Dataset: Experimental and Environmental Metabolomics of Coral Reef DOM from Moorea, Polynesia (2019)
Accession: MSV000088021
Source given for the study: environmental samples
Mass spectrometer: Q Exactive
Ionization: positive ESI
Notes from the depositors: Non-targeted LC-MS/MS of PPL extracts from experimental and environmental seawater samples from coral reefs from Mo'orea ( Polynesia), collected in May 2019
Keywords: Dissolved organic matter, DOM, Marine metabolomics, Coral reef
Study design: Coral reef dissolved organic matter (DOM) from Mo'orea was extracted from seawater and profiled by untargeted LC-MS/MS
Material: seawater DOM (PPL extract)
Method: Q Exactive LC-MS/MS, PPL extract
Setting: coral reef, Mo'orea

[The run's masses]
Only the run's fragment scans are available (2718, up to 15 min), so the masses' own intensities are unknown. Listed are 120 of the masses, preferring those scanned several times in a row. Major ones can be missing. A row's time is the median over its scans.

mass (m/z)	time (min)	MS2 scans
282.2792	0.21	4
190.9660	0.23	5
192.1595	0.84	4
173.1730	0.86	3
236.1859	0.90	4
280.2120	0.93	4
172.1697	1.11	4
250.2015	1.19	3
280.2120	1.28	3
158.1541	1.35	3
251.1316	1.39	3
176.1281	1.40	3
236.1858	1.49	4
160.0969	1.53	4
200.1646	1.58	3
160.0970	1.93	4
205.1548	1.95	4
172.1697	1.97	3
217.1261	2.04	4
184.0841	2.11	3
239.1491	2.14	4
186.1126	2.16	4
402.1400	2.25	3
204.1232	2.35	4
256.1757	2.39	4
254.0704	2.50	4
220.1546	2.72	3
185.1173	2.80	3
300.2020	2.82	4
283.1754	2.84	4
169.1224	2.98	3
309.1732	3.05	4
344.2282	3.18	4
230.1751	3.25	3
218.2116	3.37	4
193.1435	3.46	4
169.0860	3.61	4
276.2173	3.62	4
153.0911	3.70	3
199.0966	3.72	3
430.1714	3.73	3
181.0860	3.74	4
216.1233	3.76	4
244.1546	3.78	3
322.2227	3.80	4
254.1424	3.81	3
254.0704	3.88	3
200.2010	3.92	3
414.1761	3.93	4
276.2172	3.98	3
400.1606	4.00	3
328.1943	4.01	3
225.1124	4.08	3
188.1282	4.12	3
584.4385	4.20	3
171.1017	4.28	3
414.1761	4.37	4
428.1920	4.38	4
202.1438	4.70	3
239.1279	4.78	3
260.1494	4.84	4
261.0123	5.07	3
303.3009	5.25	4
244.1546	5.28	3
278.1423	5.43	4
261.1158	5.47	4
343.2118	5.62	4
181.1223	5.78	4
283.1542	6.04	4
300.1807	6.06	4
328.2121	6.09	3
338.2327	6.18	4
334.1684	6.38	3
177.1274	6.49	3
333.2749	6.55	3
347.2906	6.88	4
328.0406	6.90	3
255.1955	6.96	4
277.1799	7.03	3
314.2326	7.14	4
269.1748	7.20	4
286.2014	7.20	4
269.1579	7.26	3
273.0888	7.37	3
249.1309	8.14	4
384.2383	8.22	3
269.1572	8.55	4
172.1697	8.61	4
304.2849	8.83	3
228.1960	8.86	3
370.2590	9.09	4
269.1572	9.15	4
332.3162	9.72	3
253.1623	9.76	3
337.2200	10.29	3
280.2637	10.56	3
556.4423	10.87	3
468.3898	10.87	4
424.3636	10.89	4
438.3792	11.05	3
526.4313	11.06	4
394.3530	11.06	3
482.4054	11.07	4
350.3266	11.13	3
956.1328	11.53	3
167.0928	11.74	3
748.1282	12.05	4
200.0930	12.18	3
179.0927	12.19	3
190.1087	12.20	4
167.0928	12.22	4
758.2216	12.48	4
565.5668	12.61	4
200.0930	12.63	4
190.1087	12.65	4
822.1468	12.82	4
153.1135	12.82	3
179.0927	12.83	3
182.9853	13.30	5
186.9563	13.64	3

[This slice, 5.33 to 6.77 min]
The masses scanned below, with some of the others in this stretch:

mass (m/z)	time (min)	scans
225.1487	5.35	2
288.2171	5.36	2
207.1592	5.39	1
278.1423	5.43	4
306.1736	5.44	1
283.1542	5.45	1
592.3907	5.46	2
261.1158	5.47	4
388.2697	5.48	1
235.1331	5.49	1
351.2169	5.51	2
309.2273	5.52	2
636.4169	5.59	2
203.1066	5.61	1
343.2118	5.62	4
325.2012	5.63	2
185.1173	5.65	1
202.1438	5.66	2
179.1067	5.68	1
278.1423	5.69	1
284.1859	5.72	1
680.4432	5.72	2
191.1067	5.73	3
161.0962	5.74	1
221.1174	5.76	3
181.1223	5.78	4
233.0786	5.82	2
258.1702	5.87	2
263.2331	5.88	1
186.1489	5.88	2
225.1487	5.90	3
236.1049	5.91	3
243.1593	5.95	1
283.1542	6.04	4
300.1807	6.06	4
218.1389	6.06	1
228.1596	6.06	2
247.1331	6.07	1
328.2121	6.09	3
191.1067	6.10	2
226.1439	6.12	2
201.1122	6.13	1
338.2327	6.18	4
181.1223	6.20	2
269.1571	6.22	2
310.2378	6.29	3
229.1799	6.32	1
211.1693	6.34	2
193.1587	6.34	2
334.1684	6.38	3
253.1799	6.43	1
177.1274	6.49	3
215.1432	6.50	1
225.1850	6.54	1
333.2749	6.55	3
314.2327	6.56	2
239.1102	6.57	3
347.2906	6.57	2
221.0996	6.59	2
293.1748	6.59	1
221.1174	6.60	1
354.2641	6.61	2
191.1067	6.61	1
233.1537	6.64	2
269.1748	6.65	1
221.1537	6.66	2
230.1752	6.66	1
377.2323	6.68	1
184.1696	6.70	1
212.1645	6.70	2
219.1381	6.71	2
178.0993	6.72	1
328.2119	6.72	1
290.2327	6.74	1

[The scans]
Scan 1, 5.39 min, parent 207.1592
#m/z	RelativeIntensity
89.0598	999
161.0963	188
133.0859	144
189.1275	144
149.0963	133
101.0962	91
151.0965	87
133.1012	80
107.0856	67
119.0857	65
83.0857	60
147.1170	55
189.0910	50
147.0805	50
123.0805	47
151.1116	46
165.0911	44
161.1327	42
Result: Tentatively Triethylene glycol monobutyl ether, CCCCOCCOCCOCCO or a related isomer (C10H22O4, [M+H]+). Confidence 0.62. Class: Organooxygen compounds.
Assigned peaks: 151.0965 = C6H15O4+; 133.0859 = C6H13O3+; 119.0857 = C9H11+; 107.0856 = C8H11+; 101.0962 = C6H13O+; 89.0598 = C4H9O2+; 83.0857 = C6H11+

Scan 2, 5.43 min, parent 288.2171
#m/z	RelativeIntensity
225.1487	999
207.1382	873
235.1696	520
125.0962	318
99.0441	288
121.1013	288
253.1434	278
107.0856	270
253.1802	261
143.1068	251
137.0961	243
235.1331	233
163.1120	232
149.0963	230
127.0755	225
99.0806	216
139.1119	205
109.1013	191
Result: Tentative composition C15H30NO4+. Confidence 0.89.
Assigned peaks: 253.1802 = C15H25O3+; 235.1696 = C15H23O2+; 225.1487 = C13H21O3+; 207.1382 = C13H19O2+; 149.0963 = C10H13O+; 143.1068 = C8H15O2+; 139.1119 = C9H15O+; 137.0961 = C9H13O+; 127.0755 = C7H11O2+; 125.0962 = C8H13O+; 109.1013 = C8H13+; 107.0856 = C8H11+; 99.0806 = C6H11O+; 99.0441 = C5H7O2+

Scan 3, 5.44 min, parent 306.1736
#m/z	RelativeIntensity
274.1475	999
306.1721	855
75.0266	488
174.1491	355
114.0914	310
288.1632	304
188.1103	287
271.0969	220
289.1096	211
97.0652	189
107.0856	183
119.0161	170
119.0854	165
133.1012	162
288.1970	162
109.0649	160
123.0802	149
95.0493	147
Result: Tentative composition C14H28NO4S+. Confidence 0.72.
Assigned peaks: 306.1721 = C14H28NO4S+ precursor; 288.1632 = C14H26NO3S+; 274.1475 = C13H24NO3S+; 188.1103 = C9H18NOS+; 174.1491 = C9H20NO2+; 133.1012 = C10H13+; 119.0854 = C9H11+; 119.0161 = C4H7O2S+; 114.0914 = C6H12NO+; 109.0649 = C7H9O+; 107.0856 = C8H11+; 97.0652 = C6H9O+; 95.0493 = C6H7O+; 75.0266 = C3H7S+

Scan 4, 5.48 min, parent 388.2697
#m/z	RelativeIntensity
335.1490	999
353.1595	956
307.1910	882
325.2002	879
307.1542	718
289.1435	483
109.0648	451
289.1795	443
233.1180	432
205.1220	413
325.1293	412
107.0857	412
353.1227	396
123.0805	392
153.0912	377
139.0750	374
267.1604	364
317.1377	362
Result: Ion C20H38NO6+, likely [M+NH4]+ of C20H34O6; structure open. This scan alone may not settle the call. Confidence 0.76.
Assigned peaks: 325.2002 = C18H29O5+; 307.1910 = C18H27O4+; 289.1795 = C18H25O3+; 205.1220 = C13H17O2+; 153.0912 = C9H13O2+; 139.0750 = C8H11O2+; 109.0648 = C7H9O+; 107.0857 = C8H11+

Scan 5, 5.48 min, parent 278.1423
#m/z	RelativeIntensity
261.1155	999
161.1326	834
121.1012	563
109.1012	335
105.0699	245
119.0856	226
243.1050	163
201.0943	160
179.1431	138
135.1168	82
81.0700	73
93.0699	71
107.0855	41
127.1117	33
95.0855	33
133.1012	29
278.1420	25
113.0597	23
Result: Ion C12H24NO4S+, likely [M+NH4]+ of C12H20O4S; structure open. Confidence 0.87.
Assigned peaks: 278.1420 = C12H24NO4S+ precursor; 261.1155 = C12H21O4S+; 243.1050 = C12H19O3S+; 201.0943 = C10H17O2S+; 179.1431 = C12H19O+; 135.1168 = C10H15+; 119.0856 = C9H11+; 109.1012 = C8H13+; 107.0855 = C8H11+; 105.0699 = C8H9+; 93.0699 = C7H9+; 81.0700 = C6H9+

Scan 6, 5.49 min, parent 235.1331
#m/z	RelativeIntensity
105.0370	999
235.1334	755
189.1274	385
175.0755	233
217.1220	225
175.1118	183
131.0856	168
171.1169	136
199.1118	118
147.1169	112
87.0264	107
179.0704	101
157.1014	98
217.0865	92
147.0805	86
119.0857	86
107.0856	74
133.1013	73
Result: Ion C14H19O3+, likely [M+H]+ of C14H18O3; structure open. Confidence 0.83.
Assigned peaks: 235.1334 = C14H19O3+ precursor; 217.1220 = C14H17O2+; 199.1118 = C14H15O+; 189.1274 = C13H17O+; 179.0704 = C10H11O3+; 175.1118 = C12H15O+; 175.0755 = C11H11O2+; 171.1169 = C13H15+; 157.1014 = C12H13+; 147.1169 = C11H15+; 147.0805 = C10H11O+; 133.1013 = C10H13+; 131.0856 = C10H11+; 119.0857 = C9H11+; 107.0856 = C8H11+

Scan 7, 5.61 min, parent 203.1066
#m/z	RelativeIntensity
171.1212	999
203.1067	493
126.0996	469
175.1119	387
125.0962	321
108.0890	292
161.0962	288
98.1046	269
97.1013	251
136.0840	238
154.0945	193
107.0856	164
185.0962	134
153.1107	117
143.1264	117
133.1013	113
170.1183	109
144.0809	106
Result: Ion formula C13H15O2+; adduct and structure open. Some main peaks are unassigned, so the spectrum may be mixed.

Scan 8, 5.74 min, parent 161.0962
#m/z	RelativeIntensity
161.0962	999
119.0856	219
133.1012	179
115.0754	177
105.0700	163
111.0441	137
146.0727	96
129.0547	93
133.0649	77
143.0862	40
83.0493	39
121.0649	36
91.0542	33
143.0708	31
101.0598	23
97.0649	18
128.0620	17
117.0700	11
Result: Ion formula C11H13O+; adduct and structure open. May be an in-source fragment. Confidence 1.00.
Assigned peaks: 161.0962 = C11H13O+ precursor; 146.0727 = C10H10O+•; 143.0862 = C11H11+; 133.1012 = C10H13+; 133.0649 = C9H9O+; 121.0649 = C8H9O+; 119.0856 = C9H11+; 117.0700 = C9H9+; 105.0700 = C8H9+; 97.0649 = C6H9O+; 91.0542 = C7H7+; 83.0493 = C5H7O+

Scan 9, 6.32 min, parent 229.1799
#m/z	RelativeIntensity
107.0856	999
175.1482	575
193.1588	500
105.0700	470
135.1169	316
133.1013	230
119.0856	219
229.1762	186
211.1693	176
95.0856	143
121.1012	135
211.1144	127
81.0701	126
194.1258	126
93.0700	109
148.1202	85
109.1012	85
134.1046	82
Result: Ion C13H25O3+, likely [M+H]+ of C13H24O3; structure open. Confidence 0.96.
Assigned peaks: 211.1693 = C13H23O2+; 193.1588 = C13H21O+; 175.1482 = C13H19+; 135.1169 = C10H15+; 133.1013 = C10H13+; 119.0856 = C9H11+; 109.1012 = C8H13+; 107.0856 = C8H11+; 105.0700 = C8H9+; 95.0856 = C7H11+; 93.0700 = C7H9+; 81.0701 = C6H9+

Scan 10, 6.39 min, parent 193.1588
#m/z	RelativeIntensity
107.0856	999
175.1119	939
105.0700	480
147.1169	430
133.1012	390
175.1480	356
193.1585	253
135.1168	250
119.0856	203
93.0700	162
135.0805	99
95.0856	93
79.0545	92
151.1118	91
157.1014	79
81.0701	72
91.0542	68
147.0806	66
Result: Comes out with scan 9, and the two masses fit one molecule, C13H24O3, as [M+H]+ there and [M+H-2H2O]+ here. The ion is then C13H21O+.
Assigned peaks: 193.1585 = C13H21O+ precursor; 175.1480 = C13H19+; 151.1118 = C10H15O+; 147.1169 = C11H15+; 135.1168 = C10H15+; 135.0805 = C9H11O+; 133.1012 = C10H13+; 119.0856 = C9H11+; 107.0856 = C8H11+; 105.0700 = C8H9+; 95.0856 = C7H11+; 93.0700 = C7H9+; 91.0542 = C7H7+; 81.0701 = C6H9+; 79.0545 = C6H7+

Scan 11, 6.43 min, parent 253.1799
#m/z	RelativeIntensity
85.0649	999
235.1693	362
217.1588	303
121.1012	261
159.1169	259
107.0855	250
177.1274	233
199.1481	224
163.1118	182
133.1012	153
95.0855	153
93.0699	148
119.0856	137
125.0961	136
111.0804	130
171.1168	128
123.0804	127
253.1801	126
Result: Ion C15H25O3+, likely [M+H]+ of C15H24O3; structure open. Confidence 0.83.
Assigned peaks: 253.1801 = C15H25O3+ precursor; 235.1693 = C15H23O2+; 217.1588 = C15H21O+; 199.1481 = C15H19+; 177.1274 = C12H17O+; 171.1168 = C13H15+; 163.1118 = C11H15O+; 159.1169 = C12H15+; 133.1012 = C10H13+; 125.0961 = C8H13O+; 119.0856 = C9H11+; 111.0804 = C7H11O+; 107.0855 = C8H11+; 95.0855 = C7H11+; 93.0699 = C7H9+; 85.0649 = C5H9O+

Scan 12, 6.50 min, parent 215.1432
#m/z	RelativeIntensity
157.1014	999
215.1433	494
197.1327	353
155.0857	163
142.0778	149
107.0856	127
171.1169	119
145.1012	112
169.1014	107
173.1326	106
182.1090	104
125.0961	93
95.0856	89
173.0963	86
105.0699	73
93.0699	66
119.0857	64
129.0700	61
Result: Ion formula C15H19O+; adduct and structure open. Confidence 1.00.
Assigned peaks: 215.1433 = C15H19O+ precursor; 197.1327 = C15H17+; 182.1090 = C14H14+•; 173.1326 = C13H17+; 173.0963 = C12H13O+; 171.1169 = C13H15+; 169.1014 = C13H13+; 157.1014 = C12H13+; 155.0857 = C12H11+; 145.1012 = C11H13+; 142.0778 = C11H10+•; 129.0700 = C10H9+; 125.0961 = C8H13O+; 119.0857 = C9H11+; 107.0856 = C8H11+; 105.0699 = C8H9+; 95.0856 = C7H11+; 93.0699 = C7H9+

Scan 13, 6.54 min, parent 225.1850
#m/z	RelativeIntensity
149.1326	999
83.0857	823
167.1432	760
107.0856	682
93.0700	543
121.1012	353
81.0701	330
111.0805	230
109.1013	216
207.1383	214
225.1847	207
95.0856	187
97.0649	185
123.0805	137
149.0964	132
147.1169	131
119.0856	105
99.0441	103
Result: Ion formula C14H25O2+; adduct and structure open. Confidence 0.99.
Assigned peaks: 225.1847 = C14H25O2+ precursor; 167.1432 = C11H19O+; 149.1326 = C11H17+; 147.1169 = C11H15+; 119.0856 = C9H11+; 111.0805 = C7H11O+; 109.1013 = C8H13+; 107.0856 = C8H11+; 99.0441 = C5H7O2+; 97.0649 = C6H9O+; 95.0856 = C7H11+; 93.0700 = C7H9+; 83.0857 = C6H11+; 81.0701 = C6H9+

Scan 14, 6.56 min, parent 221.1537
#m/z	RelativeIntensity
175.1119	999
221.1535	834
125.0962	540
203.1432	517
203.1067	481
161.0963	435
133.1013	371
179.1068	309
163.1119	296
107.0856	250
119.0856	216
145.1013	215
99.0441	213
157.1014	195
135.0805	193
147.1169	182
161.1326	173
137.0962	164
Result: Ion formula C14H21O2+; adduct and structure open. Confidence 1.00.
Assigned peaks: 221.1535 = C14H21O2+ precursor; 203.1432 = C14H19O+; 179.1068 = C11H15O2+; 175.1119 = C12H15O+; 163.1119 = C11H15O+; 161.1326 = C12H17+; 161.0963 = C11H13O+; 157.1014 = C12H13+; 147.1169 = C11H15+; 145.1013 = C11H13+; 137.0962 = C9H13O+; 135.0805 = C9H11O+; 133.1013 = C10H13+; 125.0962 = C8H13O+; 119.0856 = C9H11+; 107.0856 = C8H11+; 99.0441 = C5H7O2+

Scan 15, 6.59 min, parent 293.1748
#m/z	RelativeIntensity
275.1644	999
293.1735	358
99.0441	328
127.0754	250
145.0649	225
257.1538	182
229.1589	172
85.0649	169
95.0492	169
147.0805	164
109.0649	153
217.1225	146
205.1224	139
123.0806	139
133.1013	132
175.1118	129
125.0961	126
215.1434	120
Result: Ion formula C17H25O4+; adduct and structure open. Confidence 0.99.
Assigned peaks: 293.1735 = C17H25O4+ precursor; 275.1644 = C17H23O3+; 257.1538 = C17H21O2+; 229.1589 = C16H21O+; 217.1225 = C14H17O2+; 215.1434 = C15H19O+; 205.1224 = C13H17O2+; 175.1118 = C12H15O+; 147.0805 = C10H11O+; 145.0649 = C10H9O+; 133.1013 = C10H13+; 127.0754 = C7H11O2+; 125.0961 = C8H13O+; 109.0649 = C7H9O+; 99.0441 = C5H7O2+; 95.0492 = C6H7O+; 85.0649 = C5H9O+

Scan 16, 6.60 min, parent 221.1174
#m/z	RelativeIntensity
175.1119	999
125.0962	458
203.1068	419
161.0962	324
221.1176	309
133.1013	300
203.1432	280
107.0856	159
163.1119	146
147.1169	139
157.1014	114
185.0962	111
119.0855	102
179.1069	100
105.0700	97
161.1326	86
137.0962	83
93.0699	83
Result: Ion C13H17O3+, likely [M+H]+ of C13H16O3; structure open. Confidence 0.82.
Assigned peaks: 221.1176 = C13H17O3+ precursor; 203.1068 = C13H15O2+; 185.0962 = C13H13O+; 179.1069 = C11H15O2+; 175.1119 = C12H15O+; 163.1119 = C11H15O+; 161.0962 = C11H13O+; 157.1014 = C12H13+; 147.1169 = C11H15+; 137.0962 = C9H13O+; 133.1013 = C10H13+; 125.0962 = C8H13O+; 119.0855 = C9H11+; 107.0856 = C8H11+; 105.0700 = C8H9+; 93.0699 = C7H9+

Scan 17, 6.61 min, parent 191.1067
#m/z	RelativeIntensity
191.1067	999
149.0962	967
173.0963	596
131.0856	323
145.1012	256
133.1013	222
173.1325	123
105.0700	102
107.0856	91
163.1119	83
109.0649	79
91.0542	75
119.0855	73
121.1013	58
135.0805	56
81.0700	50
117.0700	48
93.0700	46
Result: Ion formula C12H15O2+; adduct and structure open. Confidence 1.00.
Assigned peaks: 191.1067 = C12H15O2+ precursor; 173.0963 = C12H13O+; 163.1119 = C11H15O+; 149.0962 = C10H13O+; 145.1012 = C11H13+; 135.0805 = C9H11O+; 133.1013 = C10H13+; 131.0856 = C10H11+; 119.0855 = C9H11+; 117.0700 = C9H9+; 109.0649 = C7H9O+; 107.0856 = C8H11+; 105.0700 = C8H9+; 93.0700 = C7H9+; 91.0542 = C7H7+; 81.0700 = C6H9+

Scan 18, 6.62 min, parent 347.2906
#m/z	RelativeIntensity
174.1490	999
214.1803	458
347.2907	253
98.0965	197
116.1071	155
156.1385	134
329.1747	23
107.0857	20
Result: Ion formula C18H39N2O4+; adduct and structure open. Confidence 0.92.
Assigned peaks: 347.2907 = C18H39N2O4+ precursor; 214.1803 = C12H24NO2+; 174.1490 = C9H20NO2+; 156.1385 = C9H18NO+; 116.1071 = C6H14NO+; 98.0965 = C6H12N+

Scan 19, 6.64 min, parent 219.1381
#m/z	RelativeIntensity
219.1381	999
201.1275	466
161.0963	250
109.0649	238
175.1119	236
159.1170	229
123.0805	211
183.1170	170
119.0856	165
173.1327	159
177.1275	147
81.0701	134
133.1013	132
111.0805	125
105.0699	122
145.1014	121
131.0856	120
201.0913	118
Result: Ion formula C14H19O2+; adduct and structure open. Confidence 1.00.
Assigned peaks: 219.1381 = C14H19O2+ precursor; 201.1275 = C14H17O+; 183.1170 = C14H15+; 177.1275 = C12H17O+; 175.1119 = C12H15O+; 173.1327 = C13H17+; 161.0963 = C11H13O+; 159.1170 = C12H15+; 145.1014 = C11H13+; 133.1013 = C10H13+; 131.0856 = C10H11+; 119.0856 = C9H11+; 111.0805 = C7H11O+; 109.0649 = C7H9O+; 105.0699 = C8H9+; 81.0701 = C6H9+

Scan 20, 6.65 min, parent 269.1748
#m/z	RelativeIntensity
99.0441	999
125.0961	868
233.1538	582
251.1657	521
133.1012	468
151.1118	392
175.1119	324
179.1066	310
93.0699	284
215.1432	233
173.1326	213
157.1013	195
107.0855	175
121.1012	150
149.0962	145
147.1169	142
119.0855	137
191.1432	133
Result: Ion C15H25O4+, likely [M+H]+ of C15H24O4; structure open. Confidence 0.80.
Assigned peaks: 233.1538 = C15H21O2+; 215.1432 = C15H19O+; 191.1432 = C13H19O+; 179.1066 = C11H15O2+; 175.1119 = C12H15O+; 173.1326 = C13H17+; 157.1013 = C12H13+; 151.1118 = C10H15O+; 149.0962 = C10H13O+; 147.1169 = C11H15+; 133.1012 = C10H13+; 125.0961 = C8H13O+; 119.0855 = C9H11+; 107.0855 = C8H11+; 99.0441 = C5H7O2+; 93.0699 = C7H9+

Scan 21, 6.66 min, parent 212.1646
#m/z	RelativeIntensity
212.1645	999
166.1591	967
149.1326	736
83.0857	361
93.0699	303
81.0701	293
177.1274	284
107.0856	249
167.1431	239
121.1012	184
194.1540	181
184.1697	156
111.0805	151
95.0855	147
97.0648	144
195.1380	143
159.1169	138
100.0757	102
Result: Ion formula C12H22NO2+; adduct and structure open. Confidence 1.00.
Assigned peaks: 212.1645 = C12H22NO2+ precursor; 195.1380 = C12H19O2+; 194.1540 = C12H20NO+; 184.1697 = C11H22NO+; 177.1274 = C12H17O+; 167.1431 = C11H19O+; 166.1591 = C11H20N+; 159.1169 = C12H15+; 149.1326 = C11H17+; 111.0805 = C7H11O+; 107.0856 = C8H11+; 100.0757 = C5H10NO+; 97.0648 = C6H9O+; 95.0855 = C7H11+; 93.0699 = C7H9+; 83.0857 = C6H11+; 81.0701 = C6H9+

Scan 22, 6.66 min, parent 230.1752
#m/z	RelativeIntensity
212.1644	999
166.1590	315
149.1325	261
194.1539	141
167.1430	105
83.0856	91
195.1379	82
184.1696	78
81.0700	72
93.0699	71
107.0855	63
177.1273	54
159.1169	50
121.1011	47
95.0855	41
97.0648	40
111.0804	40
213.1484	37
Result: Ion C12H24NO3+, likely [M+H]+ of C12H23NO3; structure open. Confidence 0.98. Class: Fatty Acyls.
Structure candidates for C12H23NO3 [M+H]+, most likely first: 12-amino-12-oxododecanoic acid, NC(=O)CCCCCCCCCCC(=O)O (in silico) (0.21); not listed (0.79)
Assigned peaks: 212.1644 = C12H22NO2+; 195.1379 = C12H19O2+; 194.1539 = C12H20NO+; 184.1696 = C11H22NO+; 177.1273 = C12H17O+; 167.1430 = C11H19O+; 166.1590 = C11H20N+; 159.1169 = C12H15+; 149.1325 = C11H17+; 107.0855 = C8H11+; 97.0648 = C6H9O+; 95.0855 = C7H11+; 93.0699 = C7H9+; 83.0856 = C6H11+; 81.0700 = C6H9+

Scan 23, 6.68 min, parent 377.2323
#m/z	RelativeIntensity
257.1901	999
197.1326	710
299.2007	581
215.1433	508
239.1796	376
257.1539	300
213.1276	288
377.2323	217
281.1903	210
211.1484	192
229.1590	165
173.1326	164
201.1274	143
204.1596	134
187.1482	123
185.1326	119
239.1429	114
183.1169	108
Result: Ion formula C22H33O5+; adduct and structure open. Confidence 1.00.
Assigned peaks: 377.2323 = C22H33O5+ precursor; 299.2007 = C20H27O2+; 281.1903 = C20H25O+; 257.1901 = C18H25O+; 257.1539 = C17H21O2+; 239.1796 = C18H23+; 229.1590 = C16H21O+; 215.1433 = C15H19O+; 213.1276 = C15H17O+; 211.1484 = C16H19+; 201.1274 = C14H17O+; 197.1326 = C15H17+; 187.1482 = C14H19+; 185.1326 = C14H17+; 183.1169 = C14H15+; 173.1326 = C13H17+

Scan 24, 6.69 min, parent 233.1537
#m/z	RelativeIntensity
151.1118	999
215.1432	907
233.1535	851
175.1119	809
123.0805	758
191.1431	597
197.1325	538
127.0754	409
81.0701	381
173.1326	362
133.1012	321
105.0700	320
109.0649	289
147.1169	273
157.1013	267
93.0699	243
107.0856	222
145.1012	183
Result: Ion formula C15H21O2+; adduct and structure open. Confidence 1.00.
Assigned peaks: 233.1535 = C15H21O2+ precursor; 215.1432 = C15H19O+; 197.1325 = C15H17+; 191.1431 = C13H19O+; 175.1119 = C12H15O+; 173.1326 = C13H17+; 157.1013 = C12H13+; 151.1118 = C10H15O+; 147.1169 = C11H15+; 145.1012 = C11H13+; 133.1012 = C10H13+; 127.0754 = C7H11O2+; 109.0649 = C7H9O+; 107.0856 = C8H11+; 105.0700 = C8H9+; 93.0699 = C7H9+; 81.0701 = C6H9+

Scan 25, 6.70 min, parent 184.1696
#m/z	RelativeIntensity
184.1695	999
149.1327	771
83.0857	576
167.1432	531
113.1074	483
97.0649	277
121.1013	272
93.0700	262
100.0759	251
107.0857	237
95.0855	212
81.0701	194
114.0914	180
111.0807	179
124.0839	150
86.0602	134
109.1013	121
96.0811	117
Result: Ion formula C11H22NO+; adduct and structure open. Confidence 1.00.
Assigned peaks: 184.1695 = C11H22NO+ precursor; 167.1432 = C11H19O+; 149.1327 = C11H17+; 114.0914 = C6H12NO+; 111.0807 = C7H11O+; 109.1013 = C8H13+; 107.0857 = C8H11+; 100.0759 = C5H10NO+; 97.0649 = C6H9O+; 96.0811 = C6H10N+; 95.0855 = C7H11+; 93.0700 = C7H9+; 86.0602 = C4H8NO+; 83.0857 = C6H11+; 81.0701 = C6H9+

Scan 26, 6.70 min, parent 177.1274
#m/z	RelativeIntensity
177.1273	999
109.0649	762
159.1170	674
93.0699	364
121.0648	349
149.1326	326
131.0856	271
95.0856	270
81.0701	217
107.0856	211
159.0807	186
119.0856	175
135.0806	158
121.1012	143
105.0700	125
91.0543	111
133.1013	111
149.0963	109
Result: Ion formula C12H17O+; adduct and structure open. Confidence 1.00.
Assigned peaks: 177.1273 = C12H17O+ precursor; 159.1170 = C12H15+; 149.1326 = C11H17+; 149.0963 = C10H13O+; 135.0806 = C9H11O+; 133.1013 = C10H13+; 131.0856 = C10H11+; 121.0648 = C8H9O+; 119.0856 = C9H11+; 109.0649 = C7H9O+; 107.0856 = C8H11+; 105.0700 = C8H9+; 95.0856 = C7H11+; 93.0699 = C7H9+; 91.0543 = C7H7+; 81.0701 = C6H9+

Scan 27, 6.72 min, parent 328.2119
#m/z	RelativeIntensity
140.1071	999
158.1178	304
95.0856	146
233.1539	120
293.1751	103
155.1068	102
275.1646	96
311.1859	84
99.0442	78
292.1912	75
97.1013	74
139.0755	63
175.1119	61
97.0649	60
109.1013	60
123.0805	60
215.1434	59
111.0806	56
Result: Ion formula C17H30NO5+; adduct and structure open. Confidence 1.00.
Assigned peaks: 311.1859 = C17H27O5+; 293.1751 = C17H25O4+; 292.1912 = C17H26NO3+; 275.1646 = C17H23O3+; 233.1539 = C15H21O2+; 215.1434 = C15H19O+; 175.1119 = C12H15O+; 158.1178 = C8H16NO2+; 155.1068 = C9H15O2+; 140.1071 = C8H14NO+; 139.0755 = C8H11O2+; 111.0806 = C7H11O+; 109.1013 = C8H13+; 99.0442 = C5H7O2+; 97.1013 = C7H13+; 97.0649 = C6H9O+; 95.0856 = C7H11+

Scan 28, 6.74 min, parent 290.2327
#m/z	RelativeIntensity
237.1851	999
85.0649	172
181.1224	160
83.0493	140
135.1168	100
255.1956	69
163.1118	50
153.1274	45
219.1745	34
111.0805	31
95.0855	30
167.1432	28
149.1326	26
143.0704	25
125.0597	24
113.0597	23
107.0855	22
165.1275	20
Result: Ion C15H32NO4+, likely [M+NH4]+ of C15H28O4; structure open. Confidence 0.98.
Assigned peaks: 255.1956 = C15H27O3+; 237.1851 = C15H25O2+; 153.1274 = C10H17O+; 135.1168 = C10H15+; 85.0649 = C5H9O+; 83.0493 = C5H7O+

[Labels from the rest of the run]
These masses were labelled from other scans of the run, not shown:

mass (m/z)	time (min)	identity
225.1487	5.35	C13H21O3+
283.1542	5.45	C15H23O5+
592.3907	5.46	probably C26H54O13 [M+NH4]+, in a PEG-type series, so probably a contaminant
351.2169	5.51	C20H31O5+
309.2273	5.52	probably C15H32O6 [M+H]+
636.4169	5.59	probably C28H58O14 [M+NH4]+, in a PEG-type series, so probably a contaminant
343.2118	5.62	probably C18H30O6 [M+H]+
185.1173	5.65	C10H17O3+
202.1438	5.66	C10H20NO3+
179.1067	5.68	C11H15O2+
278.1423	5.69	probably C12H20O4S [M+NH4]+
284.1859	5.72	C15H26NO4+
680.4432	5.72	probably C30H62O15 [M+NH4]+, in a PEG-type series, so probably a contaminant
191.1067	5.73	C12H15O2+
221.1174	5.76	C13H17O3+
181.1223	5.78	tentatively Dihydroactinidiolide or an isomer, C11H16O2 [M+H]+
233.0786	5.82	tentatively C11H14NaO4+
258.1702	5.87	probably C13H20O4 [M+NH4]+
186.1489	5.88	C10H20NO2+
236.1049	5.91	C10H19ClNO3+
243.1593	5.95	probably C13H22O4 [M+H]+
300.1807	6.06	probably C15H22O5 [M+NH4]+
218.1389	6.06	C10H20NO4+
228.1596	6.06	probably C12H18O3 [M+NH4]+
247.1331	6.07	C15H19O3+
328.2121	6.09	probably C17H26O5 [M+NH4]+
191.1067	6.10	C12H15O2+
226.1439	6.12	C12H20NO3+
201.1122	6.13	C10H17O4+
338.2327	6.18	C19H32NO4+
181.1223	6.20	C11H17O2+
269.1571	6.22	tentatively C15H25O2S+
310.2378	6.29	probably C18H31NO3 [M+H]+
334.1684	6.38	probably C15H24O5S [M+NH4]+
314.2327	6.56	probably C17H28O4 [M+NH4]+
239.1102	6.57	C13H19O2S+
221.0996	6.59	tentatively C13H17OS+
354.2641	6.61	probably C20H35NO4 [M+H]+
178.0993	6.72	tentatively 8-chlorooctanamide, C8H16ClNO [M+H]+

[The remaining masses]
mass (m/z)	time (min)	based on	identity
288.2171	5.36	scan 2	tentatively C15H30NO4+
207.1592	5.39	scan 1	tentatively Triethylene glycol monobutyl ether or an isomer, C10H22O4 [M+H]+, usually a lab contaminant
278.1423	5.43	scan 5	probably C12H20O4S [M+NH4]+
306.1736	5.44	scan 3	tentatively C14H28NO4S+
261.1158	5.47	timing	probably [M+H]+ of the molecule that gives 278.1423 (C12H20O4S)
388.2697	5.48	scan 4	probably C20H34O6 [M+NH4]+
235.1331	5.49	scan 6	probably C14H18O3 [M+H]+
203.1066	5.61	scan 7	probably C13H15O2+ (the spectrum may be mixed)
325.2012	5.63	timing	probably [M+H-H2O]+ of the molecule that gives 343.2118 (C18H30O6)
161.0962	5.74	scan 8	C11H13O+
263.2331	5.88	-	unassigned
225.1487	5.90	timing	probably [M+H-H2O]+ of the molecule that gives 243.1593 (C13H22O4)
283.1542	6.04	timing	probably [M+H]+ of the molecule that gives 300.1807 (C15H22O5)
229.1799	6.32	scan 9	probably C13H24O3 [M+H]+
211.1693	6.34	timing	probably [M+H-H2O]+ of the molecule that gives 229.1799 (C13H24O3)
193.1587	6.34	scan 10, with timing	probably [M+H-2H2O]+ of the molecule that gives 229.1799 (C13H24O3)
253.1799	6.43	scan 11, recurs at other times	probably C15H24O3 [M+H]+ (perhaps background, or a peak's tail)
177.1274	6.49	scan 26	C12H17O+
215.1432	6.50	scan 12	C15H19O+
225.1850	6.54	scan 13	C14H25O2+
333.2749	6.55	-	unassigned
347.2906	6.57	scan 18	C18H39N2O4+
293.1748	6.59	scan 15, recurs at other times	C17H25O4+ (perhaps background, or a peak's tail)
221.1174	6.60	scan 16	probably C13H16O3 [M+H]+
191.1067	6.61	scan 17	C12H15O2+
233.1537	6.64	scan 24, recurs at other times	C15H21O2+ (perhaps background, or a peak's tail)
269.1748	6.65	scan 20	probably C15H24O4 [M+H]+
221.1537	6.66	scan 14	C14H21O2+
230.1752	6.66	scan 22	probably C12H23NO3 [M+H]+
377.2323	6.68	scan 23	C22H33O5+
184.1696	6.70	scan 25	C11H22NO+
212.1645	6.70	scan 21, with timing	probably [M+H-H2O]+ of the molecule that gives 230.1752 (C12H23NO3)
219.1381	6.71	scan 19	C14H19O2+
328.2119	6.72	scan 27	C17H30NO5+
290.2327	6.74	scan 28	probably C15H28O4 [M+NH4]+

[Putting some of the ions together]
- At 5.43 min, 2 masses probably come from one molecule, C12H20O4S: 278.1423 [M+NH4]+ and 261.1158 [M+H]+.
- At 5.62 min, 2 masses probably come from one molecule, C18H30O6: 343.2118 [M+H]+ and 325.2012 [M+H-H2O]+.
- At 5.95 min, 2 masses probably come from one molecule, C13H22O4: 243.1593 [M+H]+ and 225.1487 [M+H-H2O]+.
- At 6.06 min, 2 masses probably come from one molecule, C15H22O5: 300.1807 [M+NH4]+ and 283.1542 [M+H]+.
- At 6.32 min, 3 masses probably come from one molecule, C13H24O3: 229.1799 [M+H]+, 211.1693 [M+H-H2O]+ and 193.1587 [M+H-2H2O]+.
- At 6.66 min, 2 masses probably come from one molecule, C12H23NO3: 230.1752 [M+H]+ and 212.1645 [M+H-H2O]+.